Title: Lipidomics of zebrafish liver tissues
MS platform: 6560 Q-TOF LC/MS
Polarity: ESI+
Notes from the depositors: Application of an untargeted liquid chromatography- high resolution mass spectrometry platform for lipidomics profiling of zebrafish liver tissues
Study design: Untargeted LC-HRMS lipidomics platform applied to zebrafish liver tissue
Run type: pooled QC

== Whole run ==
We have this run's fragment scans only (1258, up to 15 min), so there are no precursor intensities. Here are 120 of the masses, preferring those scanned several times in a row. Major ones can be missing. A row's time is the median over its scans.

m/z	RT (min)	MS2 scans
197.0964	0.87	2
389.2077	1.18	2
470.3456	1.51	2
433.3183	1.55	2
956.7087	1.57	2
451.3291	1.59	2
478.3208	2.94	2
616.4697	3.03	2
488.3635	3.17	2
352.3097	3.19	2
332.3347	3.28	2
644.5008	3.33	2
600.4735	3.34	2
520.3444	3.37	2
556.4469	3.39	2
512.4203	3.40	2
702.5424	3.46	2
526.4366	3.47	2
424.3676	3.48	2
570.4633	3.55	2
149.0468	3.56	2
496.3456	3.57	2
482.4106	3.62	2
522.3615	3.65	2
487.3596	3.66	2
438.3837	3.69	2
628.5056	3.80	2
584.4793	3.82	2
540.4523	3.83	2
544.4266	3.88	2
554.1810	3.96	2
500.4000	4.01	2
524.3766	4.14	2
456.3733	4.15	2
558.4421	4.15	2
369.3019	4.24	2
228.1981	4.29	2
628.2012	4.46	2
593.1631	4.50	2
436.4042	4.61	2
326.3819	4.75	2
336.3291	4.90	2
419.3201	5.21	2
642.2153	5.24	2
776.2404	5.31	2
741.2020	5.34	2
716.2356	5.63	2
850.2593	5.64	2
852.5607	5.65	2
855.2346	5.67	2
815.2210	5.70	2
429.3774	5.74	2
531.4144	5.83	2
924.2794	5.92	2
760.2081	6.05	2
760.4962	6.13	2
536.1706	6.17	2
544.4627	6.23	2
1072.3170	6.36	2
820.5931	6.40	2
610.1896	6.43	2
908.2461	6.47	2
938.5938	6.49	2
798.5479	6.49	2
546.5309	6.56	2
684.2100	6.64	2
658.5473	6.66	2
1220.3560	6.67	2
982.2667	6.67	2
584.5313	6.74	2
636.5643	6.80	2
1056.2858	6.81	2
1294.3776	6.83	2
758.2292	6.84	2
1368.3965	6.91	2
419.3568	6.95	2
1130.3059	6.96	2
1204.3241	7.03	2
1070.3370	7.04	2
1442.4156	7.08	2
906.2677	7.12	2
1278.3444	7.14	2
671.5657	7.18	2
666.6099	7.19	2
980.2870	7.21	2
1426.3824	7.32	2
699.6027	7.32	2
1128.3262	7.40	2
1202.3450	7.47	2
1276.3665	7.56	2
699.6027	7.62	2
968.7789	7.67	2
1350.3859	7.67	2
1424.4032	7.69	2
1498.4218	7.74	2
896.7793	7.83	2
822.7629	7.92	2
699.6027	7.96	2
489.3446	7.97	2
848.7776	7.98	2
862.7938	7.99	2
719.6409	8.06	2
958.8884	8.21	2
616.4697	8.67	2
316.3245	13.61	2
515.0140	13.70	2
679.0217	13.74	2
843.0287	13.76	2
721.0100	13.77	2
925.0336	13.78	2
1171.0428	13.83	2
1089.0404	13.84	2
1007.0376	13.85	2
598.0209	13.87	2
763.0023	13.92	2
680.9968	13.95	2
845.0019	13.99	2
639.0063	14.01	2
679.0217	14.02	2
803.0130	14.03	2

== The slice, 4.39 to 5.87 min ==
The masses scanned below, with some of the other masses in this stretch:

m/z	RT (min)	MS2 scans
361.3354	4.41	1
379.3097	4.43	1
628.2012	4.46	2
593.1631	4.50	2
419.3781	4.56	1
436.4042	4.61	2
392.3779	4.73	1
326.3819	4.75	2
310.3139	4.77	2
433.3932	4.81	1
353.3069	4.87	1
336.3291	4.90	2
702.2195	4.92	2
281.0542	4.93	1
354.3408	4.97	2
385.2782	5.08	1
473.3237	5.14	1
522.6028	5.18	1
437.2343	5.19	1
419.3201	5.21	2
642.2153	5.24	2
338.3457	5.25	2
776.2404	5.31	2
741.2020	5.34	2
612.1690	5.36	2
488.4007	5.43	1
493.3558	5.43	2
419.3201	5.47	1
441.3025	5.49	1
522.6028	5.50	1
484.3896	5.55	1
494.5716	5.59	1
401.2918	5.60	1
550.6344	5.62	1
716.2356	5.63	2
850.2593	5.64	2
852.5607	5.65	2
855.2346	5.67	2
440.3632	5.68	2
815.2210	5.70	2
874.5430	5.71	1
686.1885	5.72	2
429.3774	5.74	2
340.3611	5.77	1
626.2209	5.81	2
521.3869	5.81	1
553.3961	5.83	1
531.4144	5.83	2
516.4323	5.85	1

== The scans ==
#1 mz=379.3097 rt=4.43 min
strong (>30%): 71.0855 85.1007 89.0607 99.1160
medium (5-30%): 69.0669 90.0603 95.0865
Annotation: C20H43O6+; most likely C20H42O6 as [M+H]+. No structure assigned.
Annotated peaks:
- 71.0855 C5H11+
- 85.1007 C6H13+
- 95.0865 C7H11+
- 99.1160 C7H15+
Candidates for C20H42O6 [M+H]+, with the chance of each:
- 2-[2-[2-[2-(2-decoxyethoxy)ethoxy]ethoxy]ethoxy]ethanol, CCCCCCCCCCOCCOCCOCCOCCOCCO, p=43%
- CC(C)CCCCCCCOCCOCCOCCOCCOCCO, p=4%
- not listed, p=53%

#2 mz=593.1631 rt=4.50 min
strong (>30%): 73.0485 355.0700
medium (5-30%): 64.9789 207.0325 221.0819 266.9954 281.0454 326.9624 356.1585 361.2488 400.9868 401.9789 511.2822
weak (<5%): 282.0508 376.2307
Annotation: Reads as siloxane background ion. This scan alone may not settle the call.

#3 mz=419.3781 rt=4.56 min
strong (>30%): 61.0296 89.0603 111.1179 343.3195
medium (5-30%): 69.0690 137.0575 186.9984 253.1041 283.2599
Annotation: Best ion formula, uncertain: C24H51O5+. Another ion of the same compound would help confirm this.
Annotated peaks:
- 69.0690 C5H9+
- 343.3195 C21H43O3+ (C3H8O2 lost)

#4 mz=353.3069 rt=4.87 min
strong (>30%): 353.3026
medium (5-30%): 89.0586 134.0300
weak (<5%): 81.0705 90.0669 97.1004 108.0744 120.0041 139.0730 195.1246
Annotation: By mass alone: 97.1004 C7H13+, 89.0586 C4H9O2+, 81.0705 C6H9+. No formula scored well. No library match.

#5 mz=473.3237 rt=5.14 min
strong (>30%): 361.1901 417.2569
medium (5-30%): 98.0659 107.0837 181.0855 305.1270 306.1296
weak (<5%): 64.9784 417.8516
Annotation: Best ion formula, uncertain: C29H46O3P+. Likely class: Benzene and substituted derivatives.
Annotated peaks:
- 361.1901 C21H30O3P+
- 417.2569 C25H38O3P+ (C4H8 lost)

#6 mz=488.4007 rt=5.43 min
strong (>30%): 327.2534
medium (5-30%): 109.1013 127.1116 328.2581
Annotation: Best ion formula, uncertain: C27H54NO6+.
Annotated peaks:
- 109.1013 C8H13+
- 127.1116 C8H15O+
- 327.2534 C19H35O4+

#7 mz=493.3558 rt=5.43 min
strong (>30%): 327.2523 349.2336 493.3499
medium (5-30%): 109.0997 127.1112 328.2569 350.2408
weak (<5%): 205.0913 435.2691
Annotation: Best ion formula, uncertain: C27H50NaO6+.
Annotated peaks:
- 127.1112 C8H15O+
- 349.2336 C19H34NaO4+
- 435.2691 C23H40NaO6+ (C4H10 lost)
- 493.3499 precursor

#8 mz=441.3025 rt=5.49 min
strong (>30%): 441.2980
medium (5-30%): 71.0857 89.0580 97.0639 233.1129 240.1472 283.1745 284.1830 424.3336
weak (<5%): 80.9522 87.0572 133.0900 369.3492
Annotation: Best ion formula, uncertain: C26H42NaO4+. Another ion of the same compound would help confirm this.

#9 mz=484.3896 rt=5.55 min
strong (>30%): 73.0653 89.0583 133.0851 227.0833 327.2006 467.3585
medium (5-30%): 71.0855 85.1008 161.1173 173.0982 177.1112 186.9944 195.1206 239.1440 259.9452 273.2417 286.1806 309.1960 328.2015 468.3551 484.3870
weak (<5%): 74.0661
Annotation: The ion is C24H54NO8+. Likely class: Organooxygen compounds.
Annotated peaks:
- 71.0855 C5H11+
- 73.0653 C4H9O+
- 85.1008 C6H13+
- 133.0851 C6H13O3+
- 161.1173 C8H17O3+
- 177.1112 C8H17O4+
- 327.2006 C14H31O8+
- 467.3585 C24H51O8+ (NH3 lost)
- 468.3551 C23H50NO8+ (CH4 lost)
- 484.3870 precursor

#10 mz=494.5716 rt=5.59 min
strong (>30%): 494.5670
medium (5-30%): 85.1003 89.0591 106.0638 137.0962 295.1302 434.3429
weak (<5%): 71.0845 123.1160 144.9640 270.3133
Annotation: By mass alone: 137.0962 C9H13O+, 123.1160 C9H15+, 89.0591 C4H9O2+, 85.1003 C6H13+, 71.0845 C5H11+. No formula scored well. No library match.

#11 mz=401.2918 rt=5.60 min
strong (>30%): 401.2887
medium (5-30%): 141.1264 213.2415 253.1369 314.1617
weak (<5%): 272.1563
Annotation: Best ion formula, uncertain: C20H42NaO6+. Another ion of the same compound would help confirm this.

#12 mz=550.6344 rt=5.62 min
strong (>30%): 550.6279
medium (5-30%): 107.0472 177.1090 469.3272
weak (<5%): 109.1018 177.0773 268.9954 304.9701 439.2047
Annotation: Best ion formula, uncertain: C38H80N+. This scan alone may not settle the call.

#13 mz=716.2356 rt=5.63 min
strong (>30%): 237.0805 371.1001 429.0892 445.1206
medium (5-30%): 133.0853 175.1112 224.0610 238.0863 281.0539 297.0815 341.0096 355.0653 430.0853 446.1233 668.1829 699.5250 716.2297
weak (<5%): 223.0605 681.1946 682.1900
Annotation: Reads as siloxane background ion.

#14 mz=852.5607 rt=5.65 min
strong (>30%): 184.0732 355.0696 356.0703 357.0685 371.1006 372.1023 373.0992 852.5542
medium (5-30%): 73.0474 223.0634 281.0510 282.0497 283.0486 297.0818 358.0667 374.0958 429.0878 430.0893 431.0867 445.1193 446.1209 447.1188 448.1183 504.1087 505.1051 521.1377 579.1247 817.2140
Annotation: [M+H]+ of PC 42:11, C50H78NO8P (rule-based lipid annotation).
Annotated peaks:
- 184.0732 C5H15NO4P+
- 223.0634 C14H9NO2+•
- 283.0486 C15H9NO5+•
- 372.1023 C26H14NO2+
- 852.5542 precursor

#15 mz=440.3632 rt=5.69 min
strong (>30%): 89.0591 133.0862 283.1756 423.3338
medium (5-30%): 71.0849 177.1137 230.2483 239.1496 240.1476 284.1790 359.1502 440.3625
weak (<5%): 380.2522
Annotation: Tentatively CCCCCCCCCCOCCOCCOCCOCCOCCOCCO or a related isomer (C22H46O7, [M+NH4]+). Likely class: Organooxygen compounds.
Annotated peaks:
- 71.0849 C5H11+
- 89.0591 C4H9O2+
- 133.0862 C6H13O3+
- 177.1137 C11H15NO+•
- 230.2483 C14H32NO+
- 239.1496 C10H23O6+
- 283.1756 C12H27O7+
- 423.3338 C22H47O7+ (NH3 lost)
- 440.3625 precursor
Candidates for C22H46O7 [M+NH4]+, with the chance of each:
- CCCCCCCCCCOCCOCCOCCOCCOCCOCCO, p=42%
- CCCCCCCCC(C)OCCOCCOCCOCCOCCOCCO (in silico), p=5%
- CCCCCC(CCC)COCCOCCOCCOCCOCCOCCO, p=5%
- not listed, p=48%

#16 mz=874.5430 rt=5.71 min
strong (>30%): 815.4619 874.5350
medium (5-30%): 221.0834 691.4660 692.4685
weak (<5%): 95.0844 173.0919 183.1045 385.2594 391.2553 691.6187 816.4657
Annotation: Elutes with scan 14, and together they fit one molecule, C50H78NO8P, as [M+H]+ there and [M+Na]+ here. That would make the ion C50H78NNaO8P+.
Annotated peaks:
- 95.0844 C7H11+
- 221.0834 C15H11NO+•
- 815.4619 C47H69NaO8P+ (C3H9N lost)
- 874.5350 precursor

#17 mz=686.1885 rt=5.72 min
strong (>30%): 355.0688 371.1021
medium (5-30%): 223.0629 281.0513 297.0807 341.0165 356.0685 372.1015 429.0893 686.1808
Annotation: Reads as siloxane background ion.

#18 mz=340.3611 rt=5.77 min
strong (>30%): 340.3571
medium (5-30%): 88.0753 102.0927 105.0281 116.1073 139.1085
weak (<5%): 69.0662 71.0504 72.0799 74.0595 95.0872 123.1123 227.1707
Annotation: C22H46NO+; most likely C22H45NO as [M+H]+. No structure assigned.

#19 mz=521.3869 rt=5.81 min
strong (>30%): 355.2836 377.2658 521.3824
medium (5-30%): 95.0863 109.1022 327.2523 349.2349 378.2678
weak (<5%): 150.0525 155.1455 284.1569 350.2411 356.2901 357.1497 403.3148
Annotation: Best ion formula, uncertain: C29H54NaO6+.
Annotated peaks:
- 95.0863 C7H11+
- 349.2349 C19H34NaO4+
- 377.2658 C21H38NaO4+
- 521.3824 precursor

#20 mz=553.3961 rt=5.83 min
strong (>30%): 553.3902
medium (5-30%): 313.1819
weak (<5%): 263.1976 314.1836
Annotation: C30H58NaO5S+; most likely C30H58O5S as [M+Na]+. No structure assigned.
Annotated peaks:
- 263.1976 C15H28NaO2+
- 553.3902 precursor
Candidates for C30H58O5S [M+Na]+, with the chance of each:
- Didodecyl 3,3'-sulphinylbispropionate, CCCCCCCCCCCCOC(=O)CC[S+]([O-])CCC(=O)OCCCCCCCCCCCC, p=37%
- not listed, p=63%

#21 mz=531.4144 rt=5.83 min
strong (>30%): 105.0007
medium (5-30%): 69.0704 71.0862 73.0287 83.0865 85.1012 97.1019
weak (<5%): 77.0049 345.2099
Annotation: Appears at about the same time as scan 20, and together they fit one molecule, C30H58O5S, as [M+Na]+ there and [M+H]+ here. Likely CCCCCCCCCCCCOC(=O)CCSCCC(=O)OCCCCCCC(O)CCCCC or a close isomer (C30H58O5S, [M+H]+). Likely class: Carboxylic acids and derivatives.
Annotated peaks:
- 69.0704 C5H9+
- 71.0862 C5H11+
- 73.0287 C3H5O2+
- 77.0049 C2H5OS+
- 83.0865 C6H11+
- 85.1012 C6H13+
- 97.1019 C7H13+
- 105.0007 C3H5O2S+
- 345.2099 C18H33O4S+

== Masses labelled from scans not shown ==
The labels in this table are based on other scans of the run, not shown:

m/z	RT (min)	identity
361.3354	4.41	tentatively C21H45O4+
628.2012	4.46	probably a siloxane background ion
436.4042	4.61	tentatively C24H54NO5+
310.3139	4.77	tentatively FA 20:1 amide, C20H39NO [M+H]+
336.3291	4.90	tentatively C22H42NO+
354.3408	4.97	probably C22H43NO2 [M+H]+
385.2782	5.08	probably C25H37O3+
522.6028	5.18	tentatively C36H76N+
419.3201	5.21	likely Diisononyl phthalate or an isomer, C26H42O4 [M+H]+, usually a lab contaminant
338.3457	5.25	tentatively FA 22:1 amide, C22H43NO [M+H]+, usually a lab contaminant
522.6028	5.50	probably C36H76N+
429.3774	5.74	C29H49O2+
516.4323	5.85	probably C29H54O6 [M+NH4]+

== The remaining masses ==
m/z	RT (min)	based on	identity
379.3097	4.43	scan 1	probably C20H42O6 [M+H]+
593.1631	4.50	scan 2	probably a siloxane background ion
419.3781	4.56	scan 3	tentatively C24H51O5+
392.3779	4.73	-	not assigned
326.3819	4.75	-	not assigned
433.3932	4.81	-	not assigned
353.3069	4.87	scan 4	not assigned
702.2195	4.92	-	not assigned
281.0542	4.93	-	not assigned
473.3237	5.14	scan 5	tentatively C29H46O3P+
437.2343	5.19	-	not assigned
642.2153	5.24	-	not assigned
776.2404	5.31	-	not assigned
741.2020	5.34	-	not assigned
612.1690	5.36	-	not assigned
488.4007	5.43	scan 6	tentatively C27H54NO6+
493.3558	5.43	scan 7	tentatively C27H50NaO6+
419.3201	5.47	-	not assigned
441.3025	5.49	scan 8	tentatively C26H42NaO4+
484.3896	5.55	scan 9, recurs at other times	C24H54NO8+ (perhaps background, or a peak's tail)
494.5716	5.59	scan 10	not assigned
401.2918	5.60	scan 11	tentatively C20H42NaO6+
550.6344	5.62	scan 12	tentatively C38H80N+
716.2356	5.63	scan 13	probably a siloxane background ion
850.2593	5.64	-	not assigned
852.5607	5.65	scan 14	PC 42:11, C50H78NO8P [M+H]+
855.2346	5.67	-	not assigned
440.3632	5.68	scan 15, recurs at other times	tentatively CCCCCCCCCCOCCOCCOCCOCCOCCOCCO or an isomer, C22H46O7 [M+NH4]+, usually a lab contaminant (perhaps background, or a peak's tail)
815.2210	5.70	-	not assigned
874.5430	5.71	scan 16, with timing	probably [M+Na]+ of the molecule that gives 852.5607 (PC 42:11)
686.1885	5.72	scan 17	probably a siloxane background ion
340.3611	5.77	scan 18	probably C22H45NO [M+H]+
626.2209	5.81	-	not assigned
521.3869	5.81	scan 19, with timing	probably [M+Na]+ of the molecule that gives 516.4323 (C29H54O6)
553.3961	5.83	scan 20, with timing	probably [M+Na]+ of the molecule that gives 531.4144 (likely CCCCCCCCCCCCOC(=O)CCSCCC(=O)OCCCCCCC(O)CCCCC or an isomer), usually a lab contaminant
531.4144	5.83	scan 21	likely CCCCCCCCCCCCOC(=O)CCSCCC(=O)OCCCCCCC(O)CCCCC or an isomer, C30H58O5S [M+H]+, usually a lab contaminant

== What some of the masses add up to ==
- At 5.65 min, 2 masses probably come from one molecule, PC 42:11 (C50H78NO8P): 852.5607 [M+H]+ and 874.5430 [M+Na]+.
- At 5.83 min, 2 masses probably come from one molecule, likely CCCCCCCCCCCCOC(=O)CCSCCC(=O)OCCCCCCC(O)CCCCC or an isomer (C30H58O5S), usually a lab contaminant: 531.4144 [M+H]+ and 553.3961 [M+Na]+.
- At 5.85 min, 2 masses probably come from one molecule, C29H54O6: 516.4323 [M+NH4]+ and 521.3869 [M+Na]+.